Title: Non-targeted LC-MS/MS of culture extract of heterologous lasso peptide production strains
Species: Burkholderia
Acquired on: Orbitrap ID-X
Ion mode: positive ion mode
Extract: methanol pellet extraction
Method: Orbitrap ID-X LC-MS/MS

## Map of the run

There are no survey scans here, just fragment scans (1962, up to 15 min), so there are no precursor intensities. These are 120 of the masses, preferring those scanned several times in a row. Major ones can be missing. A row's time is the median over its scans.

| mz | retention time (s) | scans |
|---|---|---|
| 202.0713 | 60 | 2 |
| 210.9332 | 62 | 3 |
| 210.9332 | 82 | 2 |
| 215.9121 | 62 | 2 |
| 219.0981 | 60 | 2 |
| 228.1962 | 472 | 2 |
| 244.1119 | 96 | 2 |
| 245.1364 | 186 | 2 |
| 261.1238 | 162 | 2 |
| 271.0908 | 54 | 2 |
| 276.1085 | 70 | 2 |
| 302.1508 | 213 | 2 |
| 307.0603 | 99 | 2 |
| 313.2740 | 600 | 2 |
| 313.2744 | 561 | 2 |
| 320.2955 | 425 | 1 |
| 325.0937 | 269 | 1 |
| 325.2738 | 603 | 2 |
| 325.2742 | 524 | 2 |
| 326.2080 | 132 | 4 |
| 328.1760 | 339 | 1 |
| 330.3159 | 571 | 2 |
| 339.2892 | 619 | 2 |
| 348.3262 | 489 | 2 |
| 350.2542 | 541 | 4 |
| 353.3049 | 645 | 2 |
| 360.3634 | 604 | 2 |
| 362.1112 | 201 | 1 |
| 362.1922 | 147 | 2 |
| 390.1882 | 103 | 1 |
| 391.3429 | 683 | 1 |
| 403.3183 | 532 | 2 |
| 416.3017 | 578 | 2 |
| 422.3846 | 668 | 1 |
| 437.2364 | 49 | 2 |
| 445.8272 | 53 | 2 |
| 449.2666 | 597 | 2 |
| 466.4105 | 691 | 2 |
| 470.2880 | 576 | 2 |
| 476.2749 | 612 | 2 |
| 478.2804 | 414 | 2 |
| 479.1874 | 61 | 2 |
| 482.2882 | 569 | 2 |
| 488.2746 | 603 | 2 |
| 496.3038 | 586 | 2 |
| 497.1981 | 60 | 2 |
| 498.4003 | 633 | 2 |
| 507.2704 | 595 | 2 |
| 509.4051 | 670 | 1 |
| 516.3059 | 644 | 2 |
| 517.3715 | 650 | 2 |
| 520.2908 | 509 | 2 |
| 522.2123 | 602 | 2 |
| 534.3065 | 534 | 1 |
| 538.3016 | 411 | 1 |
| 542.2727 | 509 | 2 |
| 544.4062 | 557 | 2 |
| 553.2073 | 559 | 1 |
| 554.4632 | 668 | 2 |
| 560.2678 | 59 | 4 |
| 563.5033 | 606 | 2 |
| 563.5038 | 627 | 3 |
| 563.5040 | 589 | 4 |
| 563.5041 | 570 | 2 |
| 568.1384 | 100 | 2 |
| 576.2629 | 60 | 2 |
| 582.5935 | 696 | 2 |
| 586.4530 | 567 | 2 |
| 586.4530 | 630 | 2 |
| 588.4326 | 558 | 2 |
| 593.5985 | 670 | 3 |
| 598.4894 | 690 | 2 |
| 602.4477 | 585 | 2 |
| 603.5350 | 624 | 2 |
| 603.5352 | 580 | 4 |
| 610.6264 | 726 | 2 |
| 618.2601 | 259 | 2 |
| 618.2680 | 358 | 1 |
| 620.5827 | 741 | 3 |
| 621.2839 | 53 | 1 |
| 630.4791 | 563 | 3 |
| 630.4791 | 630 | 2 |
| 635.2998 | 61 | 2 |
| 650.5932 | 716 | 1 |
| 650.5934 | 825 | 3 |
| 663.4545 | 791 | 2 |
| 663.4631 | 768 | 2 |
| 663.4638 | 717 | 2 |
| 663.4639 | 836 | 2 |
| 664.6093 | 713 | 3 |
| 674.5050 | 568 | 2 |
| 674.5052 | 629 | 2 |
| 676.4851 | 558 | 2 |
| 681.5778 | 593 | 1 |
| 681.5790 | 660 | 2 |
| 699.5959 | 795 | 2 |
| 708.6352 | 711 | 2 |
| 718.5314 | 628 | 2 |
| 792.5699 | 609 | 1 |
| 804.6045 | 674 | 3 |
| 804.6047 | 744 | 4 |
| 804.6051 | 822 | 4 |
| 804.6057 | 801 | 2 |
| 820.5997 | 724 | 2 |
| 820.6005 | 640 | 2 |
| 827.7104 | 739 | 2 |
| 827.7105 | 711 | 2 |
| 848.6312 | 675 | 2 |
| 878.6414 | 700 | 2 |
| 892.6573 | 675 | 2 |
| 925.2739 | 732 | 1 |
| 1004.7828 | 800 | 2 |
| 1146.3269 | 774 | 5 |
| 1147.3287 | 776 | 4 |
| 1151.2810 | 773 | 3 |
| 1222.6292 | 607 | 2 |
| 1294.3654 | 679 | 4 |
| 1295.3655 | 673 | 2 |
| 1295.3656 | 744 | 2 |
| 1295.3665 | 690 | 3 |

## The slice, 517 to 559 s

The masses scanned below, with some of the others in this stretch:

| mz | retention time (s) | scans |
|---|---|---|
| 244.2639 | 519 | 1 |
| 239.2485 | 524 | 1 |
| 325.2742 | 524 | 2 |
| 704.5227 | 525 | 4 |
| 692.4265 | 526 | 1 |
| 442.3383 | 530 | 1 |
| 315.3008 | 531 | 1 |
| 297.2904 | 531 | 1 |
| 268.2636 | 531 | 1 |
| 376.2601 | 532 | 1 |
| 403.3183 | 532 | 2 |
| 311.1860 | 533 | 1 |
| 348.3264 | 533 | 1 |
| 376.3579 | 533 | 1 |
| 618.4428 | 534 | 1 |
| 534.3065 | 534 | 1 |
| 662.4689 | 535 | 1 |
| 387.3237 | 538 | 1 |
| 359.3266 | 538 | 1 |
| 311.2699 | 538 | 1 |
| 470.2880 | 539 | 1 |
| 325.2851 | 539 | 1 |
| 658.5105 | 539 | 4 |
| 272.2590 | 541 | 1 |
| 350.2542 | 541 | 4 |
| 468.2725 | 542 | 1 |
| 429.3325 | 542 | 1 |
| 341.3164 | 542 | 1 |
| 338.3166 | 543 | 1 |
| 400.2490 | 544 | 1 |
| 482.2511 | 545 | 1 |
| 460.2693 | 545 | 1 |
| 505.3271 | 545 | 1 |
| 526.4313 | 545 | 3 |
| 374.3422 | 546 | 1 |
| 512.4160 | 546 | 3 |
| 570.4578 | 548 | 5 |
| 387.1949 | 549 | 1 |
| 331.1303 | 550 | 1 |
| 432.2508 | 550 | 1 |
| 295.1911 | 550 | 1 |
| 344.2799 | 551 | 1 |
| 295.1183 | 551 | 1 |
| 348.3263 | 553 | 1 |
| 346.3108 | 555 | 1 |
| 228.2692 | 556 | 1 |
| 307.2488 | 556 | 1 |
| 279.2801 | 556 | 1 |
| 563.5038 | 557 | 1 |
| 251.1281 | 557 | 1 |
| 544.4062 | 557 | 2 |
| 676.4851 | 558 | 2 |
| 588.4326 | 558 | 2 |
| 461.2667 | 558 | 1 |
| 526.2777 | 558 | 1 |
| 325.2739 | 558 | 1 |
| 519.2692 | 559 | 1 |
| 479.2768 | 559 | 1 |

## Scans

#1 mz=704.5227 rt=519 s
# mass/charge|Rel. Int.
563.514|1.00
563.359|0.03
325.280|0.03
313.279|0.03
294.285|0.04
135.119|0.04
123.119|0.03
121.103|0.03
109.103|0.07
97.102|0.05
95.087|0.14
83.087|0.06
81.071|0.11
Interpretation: The ion is C38H75NO8P+.
Peaks:
  563.514 C33H72O4P+

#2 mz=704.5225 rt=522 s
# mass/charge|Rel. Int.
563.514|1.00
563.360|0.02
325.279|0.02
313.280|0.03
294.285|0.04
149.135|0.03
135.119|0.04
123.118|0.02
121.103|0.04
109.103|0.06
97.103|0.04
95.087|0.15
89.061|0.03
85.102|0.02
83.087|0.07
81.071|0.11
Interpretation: The ion is C38H75NO8P+. Likely class: Glycerophospholipids.
Peaks:
  563.514 C33H72O4P+

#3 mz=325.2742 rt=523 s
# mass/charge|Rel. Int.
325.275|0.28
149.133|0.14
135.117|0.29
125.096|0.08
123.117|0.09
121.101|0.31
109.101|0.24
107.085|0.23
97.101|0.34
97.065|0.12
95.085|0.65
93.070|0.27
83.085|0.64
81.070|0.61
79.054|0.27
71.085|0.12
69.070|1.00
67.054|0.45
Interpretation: The ion is C20H37O3+.
Peaks:
  67.054 C5H7+
  69.070 C5H9+
  71.085 C5H11+
  79.054 C6H7+
  81.070 C6H9+
  83.085 C6H11+
  93.070 C7H9+
  95.085 C7H11+
  97.065 C6H9O+
  97.101 C7H13+
  107.085 C8H11+
  109.101 C8H13+
  121.101 C9H13+
  123.117 C9H15+
  125.096 C8H13O+
  135.117 C10H15+
  149.133 C11H17+
  325.275 C20H37O3+ precursor

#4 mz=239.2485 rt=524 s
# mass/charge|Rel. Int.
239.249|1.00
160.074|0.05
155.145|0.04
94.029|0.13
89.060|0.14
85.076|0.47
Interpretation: Ion formula probably C15H31N2+.
Peaks:
  85.076 C4H9N2+
  239.249 C15H31N2+ precursor

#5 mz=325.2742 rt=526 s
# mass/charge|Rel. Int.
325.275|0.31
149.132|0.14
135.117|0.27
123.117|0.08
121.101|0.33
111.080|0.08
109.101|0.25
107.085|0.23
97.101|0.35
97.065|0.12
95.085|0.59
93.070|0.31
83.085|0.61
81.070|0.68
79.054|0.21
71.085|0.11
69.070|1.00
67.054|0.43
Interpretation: Ion C20H37O3+, likely [M+H-H2O]+ of C20H38O4; structure open.
Peaks:
  67.054 C5H7+
  69.070 C5H9+
  71.085 C5H11+
  79.054 C6H7+
  81.070 C6H9+
  83.085 C6H11+
  93.070 C7H9+
  95.085 C7H11+
  97.065 C6H9O+
  97.101 C7H13+
  107.085 C8H11+
  109.101 C8H13+
  111.080 C7H11O+
  121.101 C9H13+
  123.117 C9H15+
  135.117 C10H15+
  149.132 C11H17+
  325.275 C20H37O3+ precursor

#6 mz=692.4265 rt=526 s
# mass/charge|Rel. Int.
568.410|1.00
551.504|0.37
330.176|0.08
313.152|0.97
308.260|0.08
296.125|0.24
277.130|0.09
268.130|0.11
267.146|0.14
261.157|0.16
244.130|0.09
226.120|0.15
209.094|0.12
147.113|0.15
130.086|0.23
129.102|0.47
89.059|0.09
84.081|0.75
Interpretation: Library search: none. Formula: undetermined. Fragments with one fitting formula: 147.113 C6H15N2O2+, 130.086 C6H12NO2+, 129.102 C6H13N2O+, 89.059 C4H9O2+, 84.081 C5H10N+.

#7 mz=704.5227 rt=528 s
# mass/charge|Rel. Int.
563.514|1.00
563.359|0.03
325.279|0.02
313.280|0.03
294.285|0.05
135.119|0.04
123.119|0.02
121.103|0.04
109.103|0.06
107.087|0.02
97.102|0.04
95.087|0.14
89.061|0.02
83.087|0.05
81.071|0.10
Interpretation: The ion is C38H75NO8P+.
Peaks:
  563.514 C33H72O4P+

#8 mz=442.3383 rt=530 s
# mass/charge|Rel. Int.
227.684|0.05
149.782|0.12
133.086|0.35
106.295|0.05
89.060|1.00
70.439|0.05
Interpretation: Ion C21H48NO8+, likely [M+NH4]+ of C21H44O8; structure open. This scan alone may not settle the call.
Possible structures for C21H44O8 [M+NH4]+ (probability):
  CCCCCCCOCCOCCOCCOCCOCCOCCOCCO (0.44)
  CCC(C)CCCOCCOCCOCCOCCOCCOCCOCCO (0.05)
  other (0.51)
Peaks:
  89.060 C4H9O2+

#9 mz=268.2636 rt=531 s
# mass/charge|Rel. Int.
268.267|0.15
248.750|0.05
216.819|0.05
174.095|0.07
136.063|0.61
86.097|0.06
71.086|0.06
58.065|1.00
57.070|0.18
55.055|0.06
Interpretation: Ion C17H34NO+, likely [M+H]+ of C17H33NO; structure open.
Possible structures for C17H33NO [M+H]+ (probability):
  CCCCCCCCCCCCCC(=O)NC1CC1 (in silico) (0.08)
  C=CN(C)C(=O)CCCCCCCCCCCCC (in silico) (0.03)
  other (0.89)
Peaks:
  55.055 C4H7+
  57.070 C4H9+
  58.065 C3H8N+
  71.086 C5H11+
  86.097 C5H12N+

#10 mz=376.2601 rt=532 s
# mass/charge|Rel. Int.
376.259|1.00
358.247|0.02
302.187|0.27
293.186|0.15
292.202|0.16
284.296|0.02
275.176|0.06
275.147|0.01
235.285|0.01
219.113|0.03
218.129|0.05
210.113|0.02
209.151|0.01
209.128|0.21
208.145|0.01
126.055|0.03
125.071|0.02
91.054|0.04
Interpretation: [M+H]+ of C21H33N3O3; best candidate, uncertain: CC(C)(C)C(=O)Nc1cc(NC(=O)C(C)(C)C)cc(NC(=O)C(C)(C)C)c1. Likely class: Benzene and substituted derivatives.
Possible structures for C21H33N3O3 [M+H]+ (probability):
  CC(C)(C)C(=O)Nc1cc(NC(=O)C(C)(C)C)cc(NC(=O)C(C)(C)C)c1 (0.69)
  other (0.31)
Peaks:
  91.054 C7H7+
  125.071 C6H9N2O+
  126.055 C6H8NO2+
  208.145 C11H18N3O+
  209.128 C11H17N2O2+
  210.113 C11H16NO3+
  218.129 C12H16N3O+
  219.113 C12H15N2O2+
  275.176 C16H23N2O2+
  292.202 C16H26N3O2+ loss of C5H8O
  293.186 C16H25N2O3+ loss of C5H9N
  302.187 C17H24N3O2+ loss of C4H10O
  358.247 C21H32N3O2+ loss of H2O
  376.259 C21H34N3O3+ precursor

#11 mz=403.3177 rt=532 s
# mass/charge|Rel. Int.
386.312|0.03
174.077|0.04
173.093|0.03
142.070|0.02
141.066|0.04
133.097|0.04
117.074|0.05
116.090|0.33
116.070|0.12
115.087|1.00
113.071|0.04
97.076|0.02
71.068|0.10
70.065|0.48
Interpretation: Ion C21H43N2O5+, likely [M+H]+ of C21H42N2O5; structure open. Likely class: Carboxylic acids and derivatives.
Possible structures for C21H42N2O5 [M+H]+ (probability):
  CCCCCCCCCCCCCC(O)C(O)C(=O)NC(CCCN)C(=O)O (in silico) (0.13)
  NCCCC(NC(=O)CC(O)CCCCCCCCCCCCCO)C(=O)O (in silico) (0.07)
  other (0.80)
Peaks:
  70.065 C4H8N+
  115.087 C5H11N2O+
  116.070 C5H10NO2+

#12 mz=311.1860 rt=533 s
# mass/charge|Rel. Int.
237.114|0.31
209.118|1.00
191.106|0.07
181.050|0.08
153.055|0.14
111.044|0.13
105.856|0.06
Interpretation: Ion C17H27O5+, likely [M+H]+ of C17H26O5; structure open.
Peaks:
  111.044 C6H7O2+
  153.055 C8H9O3+
  181.050 C9H9O4+
  191.106 C12H15O2+
  209.118 C12H17O3+

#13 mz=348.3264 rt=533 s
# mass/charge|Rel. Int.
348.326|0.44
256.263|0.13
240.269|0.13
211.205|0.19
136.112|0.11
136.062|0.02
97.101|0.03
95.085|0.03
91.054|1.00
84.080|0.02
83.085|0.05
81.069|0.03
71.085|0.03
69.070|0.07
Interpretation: Ion C23H42NO+, likely [M]+ of C23H42NO; structure open. Likely class: Benzene and substituted derivatives.
Peaks:
  69.070 C5H9+
  83.085 C6H11+
  91.054 C7H7+
  136.112 C9H14N+
  211.205 C14H27O+
  240.269 C16H34N+
  256.263 C16H34NO+ loss of C7H8
  348.326 C23H42NO+ precursor

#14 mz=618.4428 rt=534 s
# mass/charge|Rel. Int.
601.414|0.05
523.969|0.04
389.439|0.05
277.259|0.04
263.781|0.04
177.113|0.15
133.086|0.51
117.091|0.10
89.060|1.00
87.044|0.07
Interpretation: Ion C29H64NO12+, likely [M+NH4]+ of C29H60O12; structure open.
Possible structures for C29H60O12 [M+NH4]+ (probability):
  CC(CO)OCC(C)OCC(C)OCC(C)OCC(C)OCC(C)OCC(C)OCCOCCOCCOCCO (in silico) (0.10)
  other (0.90)
Peaks:
  87.044 C4H7O2+
  89.060 C4H9O2+
  117.091 C6H13O2+
  177.113 C8H17O4+
  601.414 C29H61O12+ loss of NH3

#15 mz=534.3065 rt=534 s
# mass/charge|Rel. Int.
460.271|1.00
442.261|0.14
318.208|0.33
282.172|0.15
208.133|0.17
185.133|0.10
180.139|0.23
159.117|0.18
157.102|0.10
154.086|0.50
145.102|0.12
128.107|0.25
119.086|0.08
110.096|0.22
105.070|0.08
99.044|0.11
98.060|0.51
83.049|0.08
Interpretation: The ion is C29H44NO8+.
Peaks:
  83.049 C5H7O+
  98.060 C5H8NO+
  99.044 C5H7O2+
  105.070 C8H9+
  110.096 C7H12N+
  119.086 C9H11+
  128.107 C7H14NO+
  145.102 C11H13+
  154.086 C8H12NO2+
  157.102 C12H13+
  159.117 C12H15+
  180.139 C11H18NO+
  185.133 C14H17+
  208.133 C12H18NO2+

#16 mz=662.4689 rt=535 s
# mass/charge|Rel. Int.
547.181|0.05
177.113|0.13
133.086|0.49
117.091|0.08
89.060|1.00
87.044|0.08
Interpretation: Ion C31H68NO13+, likely [M+NH4]+ of C31H64O13; structure open.
Possible structures for C31H64O13 [M+NH4]+ (probability):
  CCCCCCCOCCOCCOCCOCCOCCOCCOCCOCCOCCOCCOCCOCCO (0.19)
  CC(CO)OCC(C)OCC(C)OCC(C)OCC(C)OCC(C)OCC(C)OCCOCCOCCOCCOCCO (in silico) (0.07)
  other (0.74)
Peaks:
  87.044 C4H7O2+
  89.060 C4H9O2+
  117.091 C6H13O2+
  177.113 C8H17O4+

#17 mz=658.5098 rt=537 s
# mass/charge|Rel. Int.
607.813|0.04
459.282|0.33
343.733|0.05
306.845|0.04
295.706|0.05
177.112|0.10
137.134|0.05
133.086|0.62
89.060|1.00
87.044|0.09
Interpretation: Ion C33H72NO11+, likely [M+NH4]+ of C33H68O11; structure open. Likely class: Organooxygen compounds.
Possible structures for C33H68O11 [M+NH4]+ (probability):
  C13-Alcohol-10-ethoxylate, CCCCCCCCCCCCCOCCOCCOCCOCCOCCOCCOCCOCCOCCOCCO (0.23)
  CCCCCCCCCCCC(C)OCCOCCOCCOCCOCCOCCOCCOCCOCCOCCO (0.20)
  CC(C)CCCCCCCCCCOCCOCCOCCOCCOCCOCCOCCOCCOCCOCCO (0.05)
  other (0.52)
Peaks:
  87.044 C4H7O2+
  89.060 C4H9O2+
  177.112 C8H17O4+
  459.282 C20H43O11+

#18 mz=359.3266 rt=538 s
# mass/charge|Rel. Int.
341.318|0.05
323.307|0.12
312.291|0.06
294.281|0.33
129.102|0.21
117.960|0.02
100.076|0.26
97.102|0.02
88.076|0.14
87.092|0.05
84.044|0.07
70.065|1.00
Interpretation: Ion formula probably C20H43N2O3+.
Peaks:
  70.065 C4H8N+
  84.044 C4H6NO+
  87.092 C4H11N2+
  88.076 C4H10NO+
  100.076 C5H10NO+
  129.102 C6H13N2O+

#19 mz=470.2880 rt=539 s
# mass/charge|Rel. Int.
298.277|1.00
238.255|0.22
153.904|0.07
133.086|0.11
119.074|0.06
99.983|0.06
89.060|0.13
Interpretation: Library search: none. Ranked ion formulas (unconfirmed): C21H45NO8P+ 0.16. Fragments with one fitting formula: 89.060 C4H9O2+.

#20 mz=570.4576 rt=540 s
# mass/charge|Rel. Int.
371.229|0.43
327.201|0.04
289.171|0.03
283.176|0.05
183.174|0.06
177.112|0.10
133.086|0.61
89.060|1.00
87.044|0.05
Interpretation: Ion C29H64NO9+, likely [M+NH4]+ of C29H60O9; structure open.
Possible structures for C29H60O9 [M+NH4]+ (probability):
  CCCCCCCCCCCC(C)OCCOCCOCCOCCOCCOCCOCCOCCO (0.26)
  CCCCCCCCCCCCCOCCOCCOCCOCCOCCOCCOCCOCCO (0.14)
  CCCCCCCCCCC(CC)OCCOCCOCCOCCOCCOCCOCCOCCO (in silico) (0.04)
  CCCCCCC(CCCCCC)OCCOCCOCCOCCOCCOCCOCCOCCO (in silico) (0.03)
  other (0.53)
Peaks:
  87.044 C4H7O2+
  89.060 C4H9O2+
  177.112 C8H17O4+
  183.174 C12H23O+
  327.201 C14H31O8+

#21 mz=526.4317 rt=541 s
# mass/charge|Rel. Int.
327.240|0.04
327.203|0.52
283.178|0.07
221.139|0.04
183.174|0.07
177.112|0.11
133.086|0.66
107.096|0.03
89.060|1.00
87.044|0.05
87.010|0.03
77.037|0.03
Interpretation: Ion C27H60NO8+, likely [M+NH4]+ of C27H56O8; structure open.
Possible structures for C27H56O8 [M+NH4]+ (probability):
  CCCCCCCCCCCCCOCCOCCOCCOCCOCCOCCOCCO (0.19)
  CCCCCCCCCCCC(C)OCCOCCOCCOCCOCCOCCOCCO (in silico) (0.10)
  other (0.71)
Peaks:
  87.044 C4H7O2+
  183.174 C12H23O+

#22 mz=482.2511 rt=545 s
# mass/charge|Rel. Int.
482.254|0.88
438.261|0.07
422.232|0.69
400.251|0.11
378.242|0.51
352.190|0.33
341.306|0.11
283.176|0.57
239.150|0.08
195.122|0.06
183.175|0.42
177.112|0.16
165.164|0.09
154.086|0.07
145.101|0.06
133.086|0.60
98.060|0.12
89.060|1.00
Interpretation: [M+Na]+ of C26H37NO6; best candidate, uncertain: Spliceostatin E, CC(=O)OC(C)C=CC(=O)NC1CC(C)C(CC=C(C)C=CC2CC(C)=CC(=O)O2)OC1C. This scan alone may not settle the call.
Possible structures for C26H37NO6 [M+Na]+ (probability):
  Spliceostatin E, CC(=O)OC(C)C=CC(=O)NC1CC(C)C(CC=C(C)C=CC2CC(C)=CC(=O)O2)OC1C (0.54)
  other (0.46)
Peaks:
  98.060 C5H8NO+
  145.101 C11H13+
  154.086 C8H12NO2+
  165.164 C12H21+
  183.175 C12H23O+
  195.122 C8H19O5+
  239.150 C10H23O6+
  352.190 C22H26NO3+
  378.242 C25H32NO2+
  422.232 C26H32NO4+
  438.261 C25H37NNaO4+ loss of CO2
  482.254 C26H37NNaO6+ precursor

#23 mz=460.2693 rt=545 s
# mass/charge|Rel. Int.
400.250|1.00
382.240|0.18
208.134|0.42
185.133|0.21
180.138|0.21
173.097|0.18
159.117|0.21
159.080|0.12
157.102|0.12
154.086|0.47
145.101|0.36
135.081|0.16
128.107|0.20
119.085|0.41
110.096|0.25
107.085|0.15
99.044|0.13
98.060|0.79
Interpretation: Appears at about the same time as scan 22, and the two masses fit one molecule, C26H37NO6, as [M+Na]+ there and [M+H]+ here. The ion is then C26H38NO6+.
Possible structures (probability):
  CC(=O)OC(C)C=CC(=O)NC1CC(C)C(CC=C(C)C=CC2OCCC3(CO3)C2O)OC1C as [M+H-H2O]+ (0.18)
  Spliceostatin E, CC(=O)OC(C)C=CC(=O)NC1CC(C)C(CC=C(C)C=CC2CC(C)=CC(=O)O2)OC1C as [M+H]+ (0.13)
  other (0.69)
Peaks:
  98.060 C5H8NO+
  99.044 C5H7O2+
  107.085 C8H11+
  110.096 C7H12N+
  119.085 C9H11+
  128.107 C7H14NO+
  135.081 C9H11O+
  145.101 C11H13+
  154.086 C8H12NO2+
  157.102 C12H13+
  159.080 C11H11O+
  159.117 C12H15+
  173.097 C12H13O+
  180.138 C11H18NO+
  185.133 C14H17+
  208.134 C12H18NO2+

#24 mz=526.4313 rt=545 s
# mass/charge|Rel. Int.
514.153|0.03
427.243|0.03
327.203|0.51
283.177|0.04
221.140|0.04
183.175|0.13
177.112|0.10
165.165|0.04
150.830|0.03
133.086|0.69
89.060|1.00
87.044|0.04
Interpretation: Ion C27H60NO8+, likely [M+NH4]+ of C27H56O8; structure open.
Possible structures for C27H56O8 [M+NH4]+ (probability):
  CCCCCCCCCCCCCOCCOCCOCCOCCOCCOCCOCCO (0.19)
  CCCCCCCCCCCC(C)OCCOCCOCCOCCOCCOCCOCCO (in silico) (0.10)
  other (0.71)
Peaks:
  183.175 C12H23O+

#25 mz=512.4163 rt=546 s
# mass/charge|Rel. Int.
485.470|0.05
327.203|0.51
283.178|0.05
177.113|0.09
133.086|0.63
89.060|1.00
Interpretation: Ion C26H58NO8+, likely [M+NH4]+ of C26H54O8; structure open.
Peaks:
  89.060 C4H9O2+
  177.113 C8H17O4+

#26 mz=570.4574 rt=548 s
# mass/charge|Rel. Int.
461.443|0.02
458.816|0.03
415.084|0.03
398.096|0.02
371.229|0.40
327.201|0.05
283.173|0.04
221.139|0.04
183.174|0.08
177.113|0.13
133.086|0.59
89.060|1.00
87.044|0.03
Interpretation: Ion C29H64NO9+, likely [M+NH4]+ of C29H60O9; structure open.
Possible structures for C29H60O9 [M+NH4]+ (probability):
  CCCCCCCCCCCC(C)OCCOCCOCCOCCOCCOCCOCCOCCO (0.26)
  CCCCCCCCCCCCCOCCOCCOCCOCCOCCOCCOCCOCCO (0.14)
  CCCCCCCCCCC(CC)OCCOCCOCCOCCOCCOCCOCCOCCO (in silico) (0.04)
  CCCCCCC(CCCCCC)OCCOCCOCCOCCOCCOCCOCCOCCO (in silico) (0.03)
  other (0.53)
Peaks:
  89.060 C4H9O2+
  177.113 C8H17O4+
  183.174 C12H23O+
  327.201 C14H31O8+

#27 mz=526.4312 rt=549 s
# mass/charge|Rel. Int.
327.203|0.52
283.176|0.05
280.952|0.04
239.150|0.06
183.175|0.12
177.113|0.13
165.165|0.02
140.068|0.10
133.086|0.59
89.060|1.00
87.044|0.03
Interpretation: Ion C27H60NO8+, likely [M+NH4]+ of C27H56O8; structure open. Likely class: Organooxygen compounds.
Possible structures for C27H56O8 [M+NH4]+ (probability):
  CCCCCCCCCCCCCOCCOCCOCCOCCOCCOCCOCCO (0.19)
  CCCCCCCCCCCC(C)OCCOCCOCCOCCOCCOCCOCCO (in silico) (0.10)
  other (0.71)
Peaks:
  183.175 C12H23O+
  239.150 C10H23O6+

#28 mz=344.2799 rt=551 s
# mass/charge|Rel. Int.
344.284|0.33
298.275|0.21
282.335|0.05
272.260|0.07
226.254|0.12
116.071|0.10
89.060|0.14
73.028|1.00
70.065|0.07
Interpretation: Ion formula probably C19H38NO4+.
Peaks:
  70.065 C4H8N+
  73.028 C3H5O2+
  116.071 C5H10NO2+

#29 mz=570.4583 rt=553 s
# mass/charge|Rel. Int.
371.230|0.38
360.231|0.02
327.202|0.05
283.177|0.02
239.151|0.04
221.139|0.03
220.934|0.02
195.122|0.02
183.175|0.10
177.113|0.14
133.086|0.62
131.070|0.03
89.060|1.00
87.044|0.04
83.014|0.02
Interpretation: Ion C29H64NO9+, likely [M+NH4]+ of C29H60O9; structure open.
Possible structures for C29H60O9 [M+NH4]+ (probability):
  CCCCCCCCCCCC(C)OCCOCCOCCOCCOCCOCCOCCOCCO (0.26)
  CCCCCCCCCCCCCOCCOCCOCCOCCOCCOCCOCCOCCO (0.14)
  CCCCCCCCCCC(CC)OCCOCCOCCOCCOCCOCCOCCOCCO (in silico) (0.04)
  CCCCCCC(CCCCCC)OCCOCCOCCOCCOCCOCCOCCOCCO (in silico) (0.03)
  other (0.53)
Peaks:
  87.044 C4H7O2+
  89.060 C4H9O2+
  177.113 C8H17O4+
  183.175 C12H23O+
  327.202 C14H31O8+

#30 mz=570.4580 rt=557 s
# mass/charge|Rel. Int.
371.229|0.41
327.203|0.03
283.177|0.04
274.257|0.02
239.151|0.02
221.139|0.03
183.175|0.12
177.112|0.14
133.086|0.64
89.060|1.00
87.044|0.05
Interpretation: Ion C29H64NO9+, likely [M+NH4]+ of C29H60O9; structure open.
Possible structures for C29H60O9 [M+NH4]+ (probability):
  CCCCCCCCCCCC(C)OCCOCCOCCOCCOCCOCCOCCOCCO (0.26)
  CCCCCCCCCCCCCOCCOCCOCCOCCOCCOCCOCCOCCO (0.14)
  CCCCCCCCCCC(CC)OCCOCCOCCOCCOCCOCCOCCOCCO (in silico) (0.04)
  CCCCCCC(CCCCCC)OCCOCCOCCOCCOCCOCCOCCOCCO (in silico) (0.03)
  other (0.53)
Peaks:
  87.044 C4H7O2+
  89.060 C4H9O2+
  177.112 C8H17O4+
  183.175 C12H23O+

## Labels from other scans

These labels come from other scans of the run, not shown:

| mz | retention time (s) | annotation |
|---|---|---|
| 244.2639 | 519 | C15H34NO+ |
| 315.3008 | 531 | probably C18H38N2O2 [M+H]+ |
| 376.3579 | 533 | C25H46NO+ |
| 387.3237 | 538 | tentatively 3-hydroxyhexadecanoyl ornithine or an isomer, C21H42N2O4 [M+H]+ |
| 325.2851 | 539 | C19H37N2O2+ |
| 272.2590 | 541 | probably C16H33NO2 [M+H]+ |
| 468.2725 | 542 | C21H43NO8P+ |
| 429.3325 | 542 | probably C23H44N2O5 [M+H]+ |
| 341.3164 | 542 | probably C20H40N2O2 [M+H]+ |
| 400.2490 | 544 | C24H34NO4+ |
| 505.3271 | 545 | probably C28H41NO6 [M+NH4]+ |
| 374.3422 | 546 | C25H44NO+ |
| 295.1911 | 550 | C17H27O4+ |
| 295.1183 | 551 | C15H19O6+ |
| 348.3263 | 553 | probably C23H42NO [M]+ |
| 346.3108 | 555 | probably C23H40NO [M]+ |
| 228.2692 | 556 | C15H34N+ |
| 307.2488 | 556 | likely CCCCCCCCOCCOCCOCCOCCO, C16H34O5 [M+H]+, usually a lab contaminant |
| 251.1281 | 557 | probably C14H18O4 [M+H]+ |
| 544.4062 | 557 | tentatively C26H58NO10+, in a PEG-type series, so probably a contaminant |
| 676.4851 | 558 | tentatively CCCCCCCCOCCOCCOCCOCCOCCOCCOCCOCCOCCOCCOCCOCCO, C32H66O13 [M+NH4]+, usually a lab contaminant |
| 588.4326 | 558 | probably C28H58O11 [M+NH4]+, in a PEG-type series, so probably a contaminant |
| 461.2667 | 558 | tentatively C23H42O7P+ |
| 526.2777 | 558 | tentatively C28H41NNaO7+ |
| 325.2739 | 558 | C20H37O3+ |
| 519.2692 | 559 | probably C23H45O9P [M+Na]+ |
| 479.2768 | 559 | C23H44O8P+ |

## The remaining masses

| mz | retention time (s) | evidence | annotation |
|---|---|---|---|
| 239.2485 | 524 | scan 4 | tentatively C15H31N2+ |
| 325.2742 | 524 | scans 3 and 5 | probably C20H38O4 [M+H-H2O]+ |
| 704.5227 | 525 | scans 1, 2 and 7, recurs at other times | C38H75NO8P+ (perhaps background, or a peak's tail) |
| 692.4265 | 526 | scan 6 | not assigned |
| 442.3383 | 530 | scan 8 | probably C21H44O8 [M+NH4]+ |
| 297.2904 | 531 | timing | probably [M+H-H2O]+ of the molecule that gives 315.3008 (C18H38N2O2) |
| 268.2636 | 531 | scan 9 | probably C17H33NO [M+H]+ |
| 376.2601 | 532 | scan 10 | tentatively CC(C)(C)C(=O)Nc1cc(NC(=O)C(C)(C)C)cc(NC(=O)C(C)(C)C)c1, C21H33N3O3 [M+H]+, usually a lab contaminant |
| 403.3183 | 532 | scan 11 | probably C21H42N2O5 [M+H]+ |
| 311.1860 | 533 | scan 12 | probably C17H26O5 [M+H]+ |
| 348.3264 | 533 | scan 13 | probably C23H42NO [M]+ |
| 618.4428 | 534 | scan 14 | probably C29H60O12 [M+NH4]+ |
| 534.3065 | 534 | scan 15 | C29H44NO8+ |
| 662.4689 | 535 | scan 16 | probably C31H64O13 [M+NH4]+ |
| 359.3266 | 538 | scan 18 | tentatively C20H43N2O3+ |
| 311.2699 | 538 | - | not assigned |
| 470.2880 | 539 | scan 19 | not assigned |
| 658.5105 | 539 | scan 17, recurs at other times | probably C33H68O11 [M+NH4]+ (perhaps background, or a peak's tail) |
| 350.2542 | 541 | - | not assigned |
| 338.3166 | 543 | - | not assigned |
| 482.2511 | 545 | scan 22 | tentatively Spliceostatin E, C26H37NO6 [M+Na]+ |
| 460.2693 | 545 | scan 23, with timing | probably [M+H]+ of the molecule that gives 482.2511 (tentatively Spliceostatin E) |
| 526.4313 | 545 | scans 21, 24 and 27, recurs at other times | probably C27H56O8 [M+NH4]+ (perhaps background, or a peak's tail) |
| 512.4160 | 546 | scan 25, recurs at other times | probably C26H54O8 [M+NH4]+ (perhaps background, or a peak's tail) |
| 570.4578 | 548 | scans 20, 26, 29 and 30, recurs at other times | probably C29H60O9 [M+NH4]+ (perhaps background, or a peak's tail) |
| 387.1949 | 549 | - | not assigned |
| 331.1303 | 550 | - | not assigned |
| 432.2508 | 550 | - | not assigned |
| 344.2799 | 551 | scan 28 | tentatively C19H38NO4+ |
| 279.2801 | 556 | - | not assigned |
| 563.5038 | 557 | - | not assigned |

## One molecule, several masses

- At 531 s, 2 masses probably come from one molecule, C18H38N2O2: 315.3008 [M+H]+ and 297.2904 [M+H-H2O]+.
- At 545 s, 2 masses probably come from one molecule, tentatively Spliceostatin E (C26H37NO6): 482.2511 [M+Na]+ and 460.2693 [M+H]+.